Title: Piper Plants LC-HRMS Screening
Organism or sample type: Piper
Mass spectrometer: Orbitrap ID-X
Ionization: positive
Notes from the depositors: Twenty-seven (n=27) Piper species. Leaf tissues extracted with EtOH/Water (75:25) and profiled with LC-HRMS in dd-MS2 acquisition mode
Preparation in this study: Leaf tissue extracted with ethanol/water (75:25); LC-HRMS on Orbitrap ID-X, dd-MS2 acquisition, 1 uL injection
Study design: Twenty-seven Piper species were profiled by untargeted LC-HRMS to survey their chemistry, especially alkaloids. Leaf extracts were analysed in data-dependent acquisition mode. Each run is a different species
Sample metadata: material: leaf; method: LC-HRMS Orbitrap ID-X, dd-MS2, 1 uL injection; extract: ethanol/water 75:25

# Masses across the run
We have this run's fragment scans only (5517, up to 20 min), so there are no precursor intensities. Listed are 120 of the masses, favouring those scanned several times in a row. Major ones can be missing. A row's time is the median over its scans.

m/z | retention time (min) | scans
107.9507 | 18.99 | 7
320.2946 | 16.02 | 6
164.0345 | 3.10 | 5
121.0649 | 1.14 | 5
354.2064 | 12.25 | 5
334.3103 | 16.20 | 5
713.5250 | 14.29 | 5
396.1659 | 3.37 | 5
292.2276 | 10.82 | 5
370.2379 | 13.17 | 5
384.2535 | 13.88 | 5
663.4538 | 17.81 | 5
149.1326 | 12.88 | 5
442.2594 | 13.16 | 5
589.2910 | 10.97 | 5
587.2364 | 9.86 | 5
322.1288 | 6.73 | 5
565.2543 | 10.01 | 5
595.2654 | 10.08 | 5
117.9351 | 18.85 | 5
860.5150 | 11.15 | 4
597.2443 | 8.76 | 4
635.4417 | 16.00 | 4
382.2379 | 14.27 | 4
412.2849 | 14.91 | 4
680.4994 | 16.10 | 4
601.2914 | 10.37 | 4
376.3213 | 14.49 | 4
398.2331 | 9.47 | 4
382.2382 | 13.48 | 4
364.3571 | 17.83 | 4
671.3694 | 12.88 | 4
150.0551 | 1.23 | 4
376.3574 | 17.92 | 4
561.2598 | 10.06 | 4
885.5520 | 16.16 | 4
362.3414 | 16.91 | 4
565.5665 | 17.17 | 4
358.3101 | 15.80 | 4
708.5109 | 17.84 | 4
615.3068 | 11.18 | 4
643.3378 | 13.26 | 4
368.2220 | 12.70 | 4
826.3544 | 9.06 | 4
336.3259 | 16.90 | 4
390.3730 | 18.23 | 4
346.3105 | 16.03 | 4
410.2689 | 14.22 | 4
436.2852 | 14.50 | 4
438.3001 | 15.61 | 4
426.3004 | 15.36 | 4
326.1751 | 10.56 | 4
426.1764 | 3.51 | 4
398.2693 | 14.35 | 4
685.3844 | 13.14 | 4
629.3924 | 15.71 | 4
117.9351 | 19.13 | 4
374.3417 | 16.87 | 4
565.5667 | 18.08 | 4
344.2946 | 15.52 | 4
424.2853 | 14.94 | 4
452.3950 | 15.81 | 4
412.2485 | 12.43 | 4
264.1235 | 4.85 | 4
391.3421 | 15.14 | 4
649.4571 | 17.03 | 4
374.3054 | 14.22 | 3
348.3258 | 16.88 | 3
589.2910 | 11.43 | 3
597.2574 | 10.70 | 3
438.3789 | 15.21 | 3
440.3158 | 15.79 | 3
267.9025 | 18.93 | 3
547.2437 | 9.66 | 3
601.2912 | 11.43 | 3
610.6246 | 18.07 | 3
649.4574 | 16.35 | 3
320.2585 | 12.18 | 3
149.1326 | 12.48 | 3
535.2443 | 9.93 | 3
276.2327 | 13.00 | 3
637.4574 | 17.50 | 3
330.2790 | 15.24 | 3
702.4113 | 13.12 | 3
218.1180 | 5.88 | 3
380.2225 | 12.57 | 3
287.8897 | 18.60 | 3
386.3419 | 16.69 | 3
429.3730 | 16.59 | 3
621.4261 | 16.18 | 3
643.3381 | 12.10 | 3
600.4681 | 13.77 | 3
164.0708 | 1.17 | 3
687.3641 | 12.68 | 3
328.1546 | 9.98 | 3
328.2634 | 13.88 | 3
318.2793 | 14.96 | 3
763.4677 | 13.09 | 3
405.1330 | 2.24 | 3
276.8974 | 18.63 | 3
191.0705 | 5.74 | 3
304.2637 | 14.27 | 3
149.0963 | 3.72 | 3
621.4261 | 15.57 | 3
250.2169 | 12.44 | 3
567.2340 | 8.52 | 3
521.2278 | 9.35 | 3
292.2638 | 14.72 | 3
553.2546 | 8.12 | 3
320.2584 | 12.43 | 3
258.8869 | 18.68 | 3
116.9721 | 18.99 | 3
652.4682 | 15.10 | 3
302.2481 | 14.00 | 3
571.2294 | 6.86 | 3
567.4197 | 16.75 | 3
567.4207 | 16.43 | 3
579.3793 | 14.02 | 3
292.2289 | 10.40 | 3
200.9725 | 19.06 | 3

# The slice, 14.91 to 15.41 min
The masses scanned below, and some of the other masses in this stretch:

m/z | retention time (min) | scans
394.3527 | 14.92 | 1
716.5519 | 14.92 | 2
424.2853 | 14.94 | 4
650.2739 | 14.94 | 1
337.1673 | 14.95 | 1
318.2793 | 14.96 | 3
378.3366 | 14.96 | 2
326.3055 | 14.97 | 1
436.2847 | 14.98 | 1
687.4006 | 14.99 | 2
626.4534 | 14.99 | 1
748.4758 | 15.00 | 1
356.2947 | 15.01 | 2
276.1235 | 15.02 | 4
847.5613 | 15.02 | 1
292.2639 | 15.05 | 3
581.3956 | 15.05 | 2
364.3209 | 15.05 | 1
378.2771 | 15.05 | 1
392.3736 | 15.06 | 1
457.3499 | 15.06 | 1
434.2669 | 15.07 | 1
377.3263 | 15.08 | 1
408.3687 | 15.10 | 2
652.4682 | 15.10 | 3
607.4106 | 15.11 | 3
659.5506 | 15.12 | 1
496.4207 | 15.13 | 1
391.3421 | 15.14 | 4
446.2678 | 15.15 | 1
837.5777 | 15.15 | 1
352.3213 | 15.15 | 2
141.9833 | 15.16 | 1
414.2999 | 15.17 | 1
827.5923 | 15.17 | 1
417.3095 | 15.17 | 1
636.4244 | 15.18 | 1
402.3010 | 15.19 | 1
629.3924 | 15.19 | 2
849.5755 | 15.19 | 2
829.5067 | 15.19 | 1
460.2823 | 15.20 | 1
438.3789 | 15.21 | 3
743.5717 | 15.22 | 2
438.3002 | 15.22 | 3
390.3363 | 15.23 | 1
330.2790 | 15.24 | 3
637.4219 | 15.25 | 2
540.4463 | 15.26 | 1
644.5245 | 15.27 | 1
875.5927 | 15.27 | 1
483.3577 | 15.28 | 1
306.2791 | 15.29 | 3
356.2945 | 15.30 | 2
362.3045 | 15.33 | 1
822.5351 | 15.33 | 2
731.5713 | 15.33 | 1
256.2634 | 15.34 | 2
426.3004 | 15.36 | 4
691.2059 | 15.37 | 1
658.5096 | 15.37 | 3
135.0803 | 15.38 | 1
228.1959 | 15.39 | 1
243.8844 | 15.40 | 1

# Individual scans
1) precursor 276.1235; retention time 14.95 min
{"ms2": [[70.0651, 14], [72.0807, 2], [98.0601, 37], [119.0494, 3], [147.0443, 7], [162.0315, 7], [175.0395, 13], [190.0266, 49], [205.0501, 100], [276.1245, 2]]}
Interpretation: Composition C15H18NO4+; not identified further. May be an in-source fragment. Estimated probability 1.00.
Peaks: 276.1245 C15H18NO4+ precursor | 205.0501 C11H9O4+ loss of C4H9N | 190.0266 C10H6O4+• | 175.0395 C10H7O3+ | 147.0443 C9H7O2+ | 98.0601 C5H8NO+ | 70.0651 C4H8N+

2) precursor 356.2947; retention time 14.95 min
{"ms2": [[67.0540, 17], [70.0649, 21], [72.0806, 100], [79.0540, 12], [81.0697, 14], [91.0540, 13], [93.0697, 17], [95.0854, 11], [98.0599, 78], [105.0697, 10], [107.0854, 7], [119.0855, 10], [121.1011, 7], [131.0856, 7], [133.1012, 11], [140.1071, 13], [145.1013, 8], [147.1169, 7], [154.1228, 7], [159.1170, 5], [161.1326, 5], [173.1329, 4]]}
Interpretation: A weak lead: FA 20:5 amide of pyrrolidine, C24H37NO, [M+H]+. Estimated probability 0.78.
Peaks: 173.1329 C13H17+ | 161.1326 C12H17+ | 159.1170 C12H15+ | 154.1228 C9H16NO+ | 147.1169 C11H15+ | 145.1013 C11H13+ | 140.1071 C8H14NO+ | 133.1012 C10H13+ | 131.0856 C10H11+ | 121.1011 C9H13+ | 119.0855 C9H11+ | 107.0854 C8H11+ | 105.0697 C8H9+ | 98.0599 C5H8NO+ | 95.0854 C7H11+ | 93.0697 C7H9+ | 91.0540 C7H7+ | 81.0697 C6H9+ | 79.0540 C6H7+ | 72.0806 C4H10N+ | 70.0649 C4H8N+ | 67.0540 C5H7+

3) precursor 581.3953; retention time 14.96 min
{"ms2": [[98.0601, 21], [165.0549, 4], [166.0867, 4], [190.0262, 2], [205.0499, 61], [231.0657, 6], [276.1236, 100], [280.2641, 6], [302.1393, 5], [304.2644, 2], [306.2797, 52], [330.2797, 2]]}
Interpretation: Ion formula probably C35H53N2O5+. Estimated probability 0.81.
Peaks: 306.2797 C20H36NO+ | 302.1393 C17H20NO4+ | 280.2641 C18H34NO+ | 276.1236 C15H18NO4+ | 231.0657 C13H11O4+ | 205.0499 C11H9O4+ | 166.0867 C9H12NO2+ | 165.0549 C9H9O3+ | 98.0601 C5H8NO+

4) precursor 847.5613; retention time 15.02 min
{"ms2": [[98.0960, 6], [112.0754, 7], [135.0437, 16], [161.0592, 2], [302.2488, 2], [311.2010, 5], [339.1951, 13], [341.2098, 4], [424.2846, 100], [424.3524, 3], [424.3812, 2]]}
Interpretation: Ion formula probably C54H75N2O6+. This ion alone may not settle the call. Estimated probability 0.78.
Peaks: 424.2846 C27H38NO3+ | 341.2098 C22H29O3+ | 339.1951 C22H27O3+ | 311.2010 C21H27O2+ | 135.0437 C8H7O2+ | 112.0754 C6H10NO+ | 98.0960 C6H12N+

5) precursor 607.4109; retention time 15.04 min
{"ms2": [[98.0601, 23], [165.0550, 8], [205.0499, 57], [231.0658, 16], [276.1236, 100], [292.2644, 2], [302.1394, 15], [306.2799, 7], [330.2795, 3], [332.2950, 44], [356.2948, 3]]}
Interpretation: Ion formula probably C37H55N2O5+. Estimated probability 0.65.
Peaks: 332.2950 C22H38NO+ | 306.2799 C20H36NO+ | 302.1394 C17H20NO4+ | 276.1236 C15H18NO4+ | 231.0658 C13H11O4+ | 205.0499 C11H9O4+ | 165.0550 C9H9O3+ | 98.0601 C5H8NO+

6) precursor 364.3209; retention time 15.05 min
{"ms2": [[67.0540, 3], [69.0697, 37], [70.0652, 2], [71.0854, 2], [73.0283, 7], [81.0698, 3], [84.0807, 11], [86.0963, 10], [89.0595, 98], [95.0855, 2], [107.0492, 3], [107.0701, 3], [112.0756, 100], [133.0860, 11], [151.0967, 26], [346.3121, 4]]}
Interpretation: A weak lead: FA 18:2;O amide of piperidine, C23H41NO2, [M+H]+. Estimated probability 0.58.
Peaks: 112.0756 C6H10NO+ | 86.0963 C5H12N+ | 84.0807 C5H10N+ | 73.0283 C3H5O2+ | 69.0697 C5H9+

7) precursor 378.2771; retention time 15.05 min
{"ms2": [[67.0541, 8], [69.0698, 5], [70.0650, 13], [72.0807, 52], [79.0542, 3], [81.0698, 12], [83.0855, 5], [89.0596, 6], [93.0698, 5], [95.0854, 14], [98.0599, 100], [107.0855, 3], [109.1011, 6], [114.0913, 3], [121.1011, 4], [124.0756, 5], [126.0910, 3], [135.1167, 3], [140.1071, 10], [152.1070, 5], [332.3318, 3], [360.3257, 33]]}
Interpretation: Elutes with scan 2, and together they fit one molecule, C24H37NO, as [M+H]+ there and [M+Na]+ here. A weak lead: FA 20:5 amide of pyrrolidine, C24H37NO, [M+Na]+. This ion alone may not settle the call. Estimated probability 0.72.
Peaks: 152.1070 C9H14NO+ | 140.1071 C8H14NO+ | 124.0756 C7H10NO+ | 109.1011 C8H13+ | 98.0599 C5H8NO+ | 95.0854 C7H11+ | 93.0698 C7H9+ | 83.0855 C6H11+ | 81.0698 C6H9+ | 72.0807 C4H10N+ | 70.0650 C4H8N+ | 69.0698 C5H9+ | 67.0541 C5H7+

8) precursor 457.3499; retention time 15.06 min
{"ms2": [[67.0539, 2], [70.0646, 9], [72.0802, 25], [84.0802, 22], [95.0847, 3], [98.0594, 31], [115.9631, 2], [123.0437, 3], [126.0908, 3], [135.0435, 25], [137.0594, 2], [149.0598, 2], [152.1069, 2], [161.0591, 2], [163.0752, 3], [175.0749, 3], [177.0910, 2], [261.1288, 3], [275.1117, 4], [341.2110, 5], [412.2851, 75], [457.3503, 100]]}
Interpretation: By mass alone: 84.0802 C5H10N+, 72.0802 C4H10N+, 70.0646 C4H8N+. Commonly read as 84.0802 (lysine or pipecolate immonium), though other structures fit.

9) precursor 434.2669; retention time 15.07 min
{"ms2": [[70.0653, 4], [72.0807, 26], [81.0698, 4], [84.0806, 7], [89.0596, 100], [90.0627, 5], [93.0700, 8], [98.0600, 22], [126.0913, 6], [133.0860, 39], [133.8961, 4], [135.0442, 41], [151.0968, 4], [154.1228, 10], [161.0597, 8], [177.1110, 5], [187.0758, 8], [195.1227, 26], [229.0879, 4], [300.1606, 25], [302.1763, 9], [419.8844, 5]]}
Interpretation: Ion C26H37NNaO3+, likely [M+Na]+ of C26H37NO3; structure open. Estimated probability 0.92. Likely class: Benzodioxoles. This ion alone may not settle the call.
Peaks: 187.0758 C12H11O2+ | 161.0597 C10H9O2+ | 154.1228 C9H16NO+ | 135.0442 C8H7O2+ | 126.0913 C7H12NO+ | 98.0600 C5H8NO+ | 93.0700 C7H9+ | 84.0806 C5H10N+ | 81.0698 C6H9+ | 72.0807 C4H10N+

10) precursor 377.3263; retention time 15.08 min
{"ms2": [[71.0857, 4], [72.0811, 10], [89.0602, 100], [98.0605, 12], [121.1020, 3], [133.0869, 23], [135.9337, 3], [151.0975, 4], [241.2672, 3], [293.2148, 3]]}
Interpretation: Ion formula probably C21H45O5+. This ion alone may not settle the call. Estimated probability 0.89.
Peaks: 71.0857 C5H11+

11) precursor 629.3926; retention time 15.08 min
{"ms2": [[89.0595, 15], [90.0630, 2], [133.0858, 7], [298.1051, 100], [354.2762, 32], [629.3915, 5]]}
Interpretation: By mass alone: 133.0858 C6H13O3+, 89.0595 C4H9O2+. Commonly read as 89.0595 (polyethylene glycol unit), though other structures fit.

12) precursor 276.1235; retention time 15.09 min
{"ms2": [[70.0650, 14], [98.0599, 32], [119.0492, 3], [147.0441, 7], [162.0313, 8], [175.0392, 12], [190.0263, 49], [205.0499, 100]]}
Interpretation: Composition C15H18NO4+; not identified further. May be an in-source fragment. Estimated probability 1.00.
Peaks: 205.0499 C11H9O4+ loss of C4H9N | 190.0263 C10H6O4+• | 175.0392 C10H7O3+ | 147.0441 C9H7O2+ | 98.0599 C5H8NO+ | 70.0650 C4H8N+

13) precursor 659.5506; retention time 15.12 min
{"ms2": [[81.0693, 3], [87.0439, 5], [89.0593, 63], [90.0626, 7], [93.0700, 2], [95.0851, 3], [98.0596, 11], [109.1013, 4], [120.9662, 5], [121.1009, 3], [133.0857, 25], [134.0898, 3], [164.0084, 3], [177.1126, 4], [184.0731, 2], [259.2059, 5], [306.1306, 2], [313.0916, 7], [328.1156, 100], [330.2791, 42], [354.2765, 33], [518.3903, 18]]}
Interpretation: Ion formula probably C44H71N2O2+. This ion alone may not settle the call.

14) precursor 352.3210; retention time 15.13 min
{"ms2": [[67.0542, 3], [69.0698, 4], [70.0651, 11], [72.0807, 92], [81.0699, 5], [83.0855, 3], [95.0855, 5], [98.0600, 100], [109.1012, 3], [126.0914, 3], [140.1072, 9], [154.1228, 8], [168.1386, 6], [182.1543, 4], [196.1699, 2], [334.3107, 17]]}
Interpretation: Composition C22H42NO2+; not identified further. Estimated probability 1.00.
Peaks: 334.3107 C22H40NO+ loss of H2O | 182.1543 C11H20NO+ | 168.1386 C10H18NO+ | 154.1228 C9H16NO+ | 140.1072 C8H14NO+ | 98.0600 C5H8NO+ | 95.0855 C7H11+ | 81.0699 C6H9+ | 72.0807 C4H10N+ | 70.0651 C4H8N+ | 69.0698 C5H9+

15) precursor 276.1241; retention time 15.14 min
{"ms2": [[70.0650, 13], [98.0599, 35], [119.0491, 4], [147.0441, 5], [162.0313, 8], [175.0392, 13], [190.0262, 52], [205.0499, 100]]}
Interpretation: Composition C15H18NO4+; not identified further. May be an in-source fragment. Estimated probability 1.00.
Peaks: 205.0499 C11H9O4+ loss of C4H9N | 190.0262 C10H6O4+• | 175.0392 C10H7O3+ | 147.0441 C9H7O2+ | 98.0599 C5H8NO+ | 70.0650 C4H8N+

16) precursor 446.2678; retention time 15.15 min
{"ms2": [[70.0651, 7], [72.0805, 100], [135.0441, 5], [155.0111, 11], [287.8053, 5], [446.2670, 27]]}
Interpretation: Ion C27H37NNaO3+, likely [M+Na]+ of C27H37NO3; structure open. Estimated probability 0.87. Likely class: Benzodioxoles. This ion alone may not settle the call.
Peaks: 446.2670 C27H37NNaO3+ precursor | 135.0441 C8H7O2+ | 72.0805 C4H10N+ | 70.0651 C4H8N+

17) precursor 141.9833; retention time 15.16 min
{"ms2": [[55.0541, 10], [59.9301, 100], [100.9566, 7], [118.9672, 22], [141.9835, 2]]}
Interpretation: Reads as inorganic or metal-containing ion. Estimated probability 0.80.

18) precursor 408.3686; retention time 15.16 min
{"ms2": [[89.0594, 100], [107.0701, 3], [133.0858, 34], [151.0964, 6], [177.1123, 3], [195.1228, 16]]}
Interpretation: [M+NH4]+ of C22H46O5; a weak lead is 2-[2-[2-(2-tetradecoxyethoxy)ethoxy]ethoxy]ethanol, CCCCCCCCCCCCCCOCCOCCOCCOCCO or something close to it. Estimated probability 0.65. Likely class: Organooxygen compounds.
Peaks: 195.1228 C8H19O5+ | 151.0964 C6H15O4+

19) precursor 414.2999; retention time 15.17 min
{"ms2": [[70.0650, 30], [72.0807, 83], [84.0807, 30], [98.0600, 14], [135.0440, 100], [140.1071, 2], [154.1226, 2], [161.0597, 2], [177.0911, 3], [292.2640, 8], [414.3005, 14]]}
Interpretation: [M+H]+ of C26H39NO3; a weak lead is O=C(CCCCCCCCCCCCC=Cc1ccc2c(c1)OCO2)N1CCCC1 or something close to it. Estimated probability 0.58. Likely class: Benzodioxoles.
Peaks: 414.3005 C26H40NO3+ precursor | 292.2640 C19H34NO+ | 135.0440 C8H7O2+ | 98.0600 C5H8NO+ | 84.0807 C5H10N+ | 72.0807 C4H10N+ | 70.0650 C4H8N+

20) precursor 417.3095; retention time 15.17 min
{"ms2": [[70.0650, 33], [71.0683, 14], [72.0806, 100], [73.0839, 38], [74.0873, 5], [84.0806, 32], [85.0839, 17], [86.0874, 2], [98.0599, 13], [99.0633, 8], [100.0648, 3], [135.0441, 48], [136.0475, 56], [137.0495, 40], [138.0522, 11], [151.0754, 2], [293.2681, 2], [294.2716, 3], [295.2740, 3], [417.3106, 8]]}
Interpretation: By mass alone: 98.0599 C5H8NO+, 84.0806 C5H10N+, 72.0806 C4H10N+, 70.0650 C4H8N+. Commonly read as 84.0806 (lysine or pipecolate immonium), 70.0650 (proline immonium), though other structures fit.

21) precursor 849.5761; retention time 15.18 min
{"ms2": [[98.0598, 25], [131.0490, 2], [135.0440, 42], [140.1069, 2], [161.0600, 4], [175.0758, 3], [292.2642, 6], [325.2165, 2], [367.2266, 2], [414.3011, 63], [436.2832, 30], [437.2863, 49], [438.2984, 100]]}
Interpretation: Appears at about the same time as scan 19, and the two masses fit one molecule, C26H39NO3, as [M+H]+ there and [2M+Na]+ here. [2M+Na]+ of C26H39NO3; a weak lead is O=C(CCCCCCCCCCCCC=Cc1ccc2c(c1)OCO2)N1CCCC1 or something close to it. This ion alone may not settle the call. Estimated probability 0.52.
Peaks: 437.2863 C23H42NaO6+ | 414.3011 C26H40NO3+ | 292.2642 C19H34NO+ | 135.0440 C8H7O2+ | 98.0598 C5H8NO+

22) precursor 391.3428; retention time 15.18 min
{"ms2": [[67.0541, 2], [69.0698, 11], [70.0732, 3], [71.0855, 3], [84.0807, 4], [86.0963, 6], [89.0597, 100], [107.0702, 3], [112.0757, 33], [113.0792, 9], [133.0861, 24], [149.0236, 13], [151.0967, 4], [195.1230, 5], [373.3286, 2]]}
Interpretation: Appears at about the same time as scan 18, and the two masses fit one molecule, C22H46O5, as [M+NH4]+ there and [M+H]+ here. That would make the ion C22H47O5+.
Peaks: 195.1230 C8H19O5+ | 69.0698 C5H9+
Possible structures for C22H46O5 [M+H]+ (probability): 2-[2-[2-(2-tetradecoxyethoxy)ethoxy]ethoxy]ethanol, CCCCCCCCCCCCCCOCCOCCOCCOCCO, p=0.48 | CCCCCCCCCCC(C)CCOCCOCCOCCOCCO (in silico), p=0.03 | none of these, p=0.49

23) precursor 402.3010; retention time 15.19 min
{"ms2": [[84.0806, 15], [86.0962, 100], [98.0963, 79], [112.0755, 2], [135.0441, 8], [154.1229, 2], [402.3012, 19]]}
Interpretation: Ion C25H40NO3+, likely [M+H]+ of C25H39NO3; structure open. Estimated probability 0.87.
Peaks: 402.3012 C25H40NO3+ precursor | 135.0441 C8H7O2+ | 98.0963 C6H12N+ | 86.0962 C5H12N+ | 84.0806 C5H10N+
Possible structures for C25H39NO3 [M+H]+ (probability): O=C(CCCCCCCCCCCCc1ccc2c(c1)OCO2)N1CCCCC1 (in silico), p=0.15 | none of these, p=0.85

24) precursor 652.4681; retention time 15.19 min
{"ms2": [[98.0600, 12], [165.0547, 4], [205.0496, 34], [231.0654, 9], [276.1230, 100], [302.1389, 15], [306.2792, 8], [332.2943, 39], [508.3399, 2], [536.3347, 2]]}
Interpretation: Tentative formulas, best first: C39H62N3O5+, score 0.14. By mass alone: 98.0600 C5H8NO+.

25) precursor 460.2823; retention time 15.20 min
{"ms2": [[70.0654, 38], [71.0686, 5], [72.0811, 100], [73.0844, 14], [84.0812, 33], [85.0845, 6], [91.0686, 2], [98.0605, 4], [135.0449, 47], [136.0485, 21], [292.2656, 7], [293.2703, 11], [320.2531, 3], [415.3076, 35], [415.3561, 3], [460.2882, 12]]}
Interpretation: Ion C28H39NNaO3+, likely [M+Na]+ of C28H39NO3; structure open. This ion alone may not settle the call. Estimated probability 0.79.
Peaks: 135.0449 C8H7O2+ | 84.0812 C5H10N+ | 72.0811 C4H10N+ | 70.0654 C4H8N+

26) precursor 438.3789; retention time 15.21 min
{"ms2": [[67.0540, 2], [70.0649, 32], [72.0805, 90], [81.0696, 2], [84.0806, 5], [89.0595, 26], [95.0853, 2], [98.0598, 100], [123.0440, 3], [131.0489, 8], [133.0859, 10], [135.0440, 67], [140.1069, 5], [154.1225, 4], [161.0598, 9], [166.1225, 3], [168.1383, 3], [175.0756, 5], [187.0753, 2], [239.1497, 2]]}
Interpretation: Ion formula probably C23H52NO6+. This scan alone may not settle the call. Estimated probability 0.79.

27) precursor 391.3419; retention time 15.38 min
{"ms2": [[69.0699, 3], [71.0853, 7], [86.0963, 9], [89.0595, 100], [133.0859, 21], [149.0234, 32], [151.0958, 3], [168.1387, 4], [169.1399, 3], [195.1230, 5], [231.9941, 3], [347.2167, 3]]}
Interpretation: This mass peaks at the same time as that of scan 18, and together they fit one molecule, C22H46O5, as [M+NH4]+ there and [M+H]+ here. That would make the ion C22H47O5+.
Peaks: 195.1230 C8H19O5+ | 71.0853 C5H11+
Possible structures for C22H46O5 [M+H]+ (probability): 2-[2-[2-(2-tetradecoxyethoxy)ethoxy]ethoxy]ethanol, CCCCCCCCCCCCCCOCCOCCOCCOCCO, p=0.48 | CCCCCCCCCCC(C)CCOCCOCCOCCOCCO (in silico), p=0.03 | none of these, p=0.49

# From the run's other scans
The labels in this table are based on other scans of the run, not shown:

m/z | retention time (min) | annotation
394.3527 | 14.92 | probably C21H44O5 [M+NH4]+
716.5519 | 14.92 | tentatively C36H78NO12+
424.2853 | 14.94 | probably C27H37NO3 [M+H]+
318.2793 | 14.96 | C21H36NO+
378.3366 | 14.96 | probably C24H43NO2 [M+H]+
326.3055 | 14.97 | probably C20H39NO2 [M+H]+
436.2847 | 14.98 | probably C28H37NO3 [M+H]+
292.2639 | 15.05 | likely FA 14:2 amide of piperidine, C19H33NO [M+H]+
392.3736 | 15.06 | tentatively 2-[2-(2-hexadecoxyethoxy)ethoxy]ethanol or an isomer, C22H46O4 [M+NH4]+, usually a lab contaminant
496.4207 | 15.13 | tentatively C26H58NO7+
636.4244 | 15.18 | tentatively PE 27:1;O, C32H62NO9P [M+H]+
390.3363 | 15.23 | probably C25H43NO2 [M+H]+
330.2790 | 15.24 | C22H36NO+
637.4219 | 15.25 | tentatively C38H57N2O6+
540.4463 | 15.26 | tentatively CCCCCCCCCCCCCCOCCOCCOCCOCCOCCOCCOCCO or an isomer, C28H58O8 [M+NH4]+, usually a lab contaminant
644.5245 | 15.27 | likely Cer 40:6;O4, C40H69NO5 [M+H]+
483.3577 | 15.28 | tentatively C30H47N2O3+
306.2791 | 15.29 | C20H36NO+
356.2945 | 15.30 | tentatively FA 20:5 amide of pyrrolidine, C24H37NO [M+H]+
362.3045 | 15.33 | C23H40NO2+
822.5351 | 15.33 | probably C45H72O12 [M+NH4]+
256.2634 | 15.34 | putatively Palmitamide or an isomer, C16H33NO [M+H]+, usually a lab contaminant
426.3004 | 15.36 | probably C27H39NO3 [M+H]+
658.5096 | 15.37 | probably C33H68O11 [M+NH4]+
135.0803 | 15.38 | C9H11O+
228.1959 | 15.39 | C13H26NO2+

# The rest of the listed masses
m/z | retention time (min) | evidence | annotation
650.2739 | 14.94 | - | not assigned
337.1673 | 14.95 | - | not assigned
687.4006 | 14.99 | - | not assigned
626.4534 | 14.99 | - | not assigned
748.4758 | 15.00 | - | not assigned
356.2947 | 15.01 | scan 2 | tentatively FA 20:5 amide of pyrrolidine, C24H37NO [M+H]+
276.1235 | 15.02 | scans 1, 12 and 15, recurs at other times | C15H18NO4+ (perhaps background, or a peak's tail)
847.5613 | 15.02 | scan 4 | tentatively C54H75N2O6+
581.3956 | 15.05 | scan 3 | tentatively C35H53N2O5+
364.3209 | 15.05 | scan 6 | tentatively FA 18:2;O amide of piperidine, C23H41NO2 [M+H]+
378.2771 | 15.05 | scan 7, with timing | probably [M+Na]+ of the molecule that gives 356.2947 (tentatively FA 20:5 amide of pyrrolidine)
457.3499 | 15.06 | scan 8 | not assigned
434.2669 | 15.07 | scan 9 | probably C26H37NO3 [M+Na]+
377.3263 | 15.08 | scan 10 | tentatively C21H45O5+
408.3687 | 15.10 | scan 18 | tentatively 2-[2-[2-(2-tetradecoxyethoxy)ethoxy]ethoxy]ethanol or an isomer, C22H46O5 [M+NH4]+, usually a lab contaminant
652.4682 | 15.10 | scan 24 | not assigned
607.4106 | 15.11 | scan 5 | tentatively C37H55N2O5+
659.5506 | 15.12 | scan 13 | tentatively C44H71N2O2+
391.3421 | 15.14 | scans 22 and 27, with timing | probably [M+H]+ of the molecule that gives 408.3687 (C22H46O5), usually a lab contaminant
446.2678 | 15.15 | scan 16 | probably C27H37NO3 [M+Na]+
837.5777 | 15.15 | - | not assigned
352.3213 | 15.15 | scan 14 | C22H42NO2+
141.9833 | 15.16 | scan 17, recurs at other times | probably an inorganic or metal-containing ion (perhaps background, or a peak's tail)
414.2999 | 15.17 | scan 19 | tentatively O=C(CCCCCCCCCCCCC=Cc1ccc2c(c1)OCO2)N1CCCC1 or an isomer, C26H39NO3 [M+H]+
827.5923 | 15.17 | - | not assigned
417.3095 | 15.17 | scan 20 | not assigned
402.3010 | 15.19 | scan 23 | probably C25H39NO3 [M+H]+
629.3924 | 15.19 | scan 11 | not assigned
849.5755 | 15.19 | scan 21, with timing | probably [2M+Na]+ of the molecule that gives 414.2999 (tentatively O=C(CCCCCCCCCCCCC=Cc1ccc2c(c1)OCO2)N1CCCC1 or an isomer)
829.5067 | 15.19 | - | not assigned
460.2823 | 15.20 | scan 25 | probably C28H39NO3 [M+Na]+
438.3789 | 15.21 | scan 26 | tentatively C23H52NO6+
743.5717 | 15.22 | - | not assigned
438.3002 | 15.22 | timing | probably [M+H]+ of the molecule that gives 460.2823 (C28H39NO3)
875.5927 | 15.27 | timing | probably [2M+H]+ of the molecule that gives 460.2823 (C28H39NO3)
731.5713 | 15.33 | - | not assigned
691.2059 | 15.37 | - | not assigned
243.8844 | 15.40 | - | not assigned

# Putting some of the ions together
- At 15.01 min, 2 masses probably come from one molecule, tentatively FA 20:5 amide of pyrrolidine (C24H37NO): 356.2947 [M+H]+ and 378.2771 [M+Na]+.
- At 15.10 min, 2 masses probably come from one molecule, tentatively 2-[2-[2-(2-tetradecoxyethoxy)ethoxy]ethoxy]ethanol or an isomer (C22H46O5), usually a lab contaminant: 408.3687 [M+NH4]+ and 391.3421 [M+H]+.
- At 15.17 min, 2 masses probably come from one molecule, tentatively O=C(CCCCCCCCCCCCC=Cc1ccc2c(c1)OCO2)N1CCCC1 or an isomer (C26H39NO3): 414.2999 [M+H]+ and 849.5755 [2M+Na]+.
- At 15.20 min, 3 masses probably come from one molecule, C28H39NO3: 460.2823 [M+Na]+, 438.3002 [M+H]+ and 875.5927 [2M+H]+.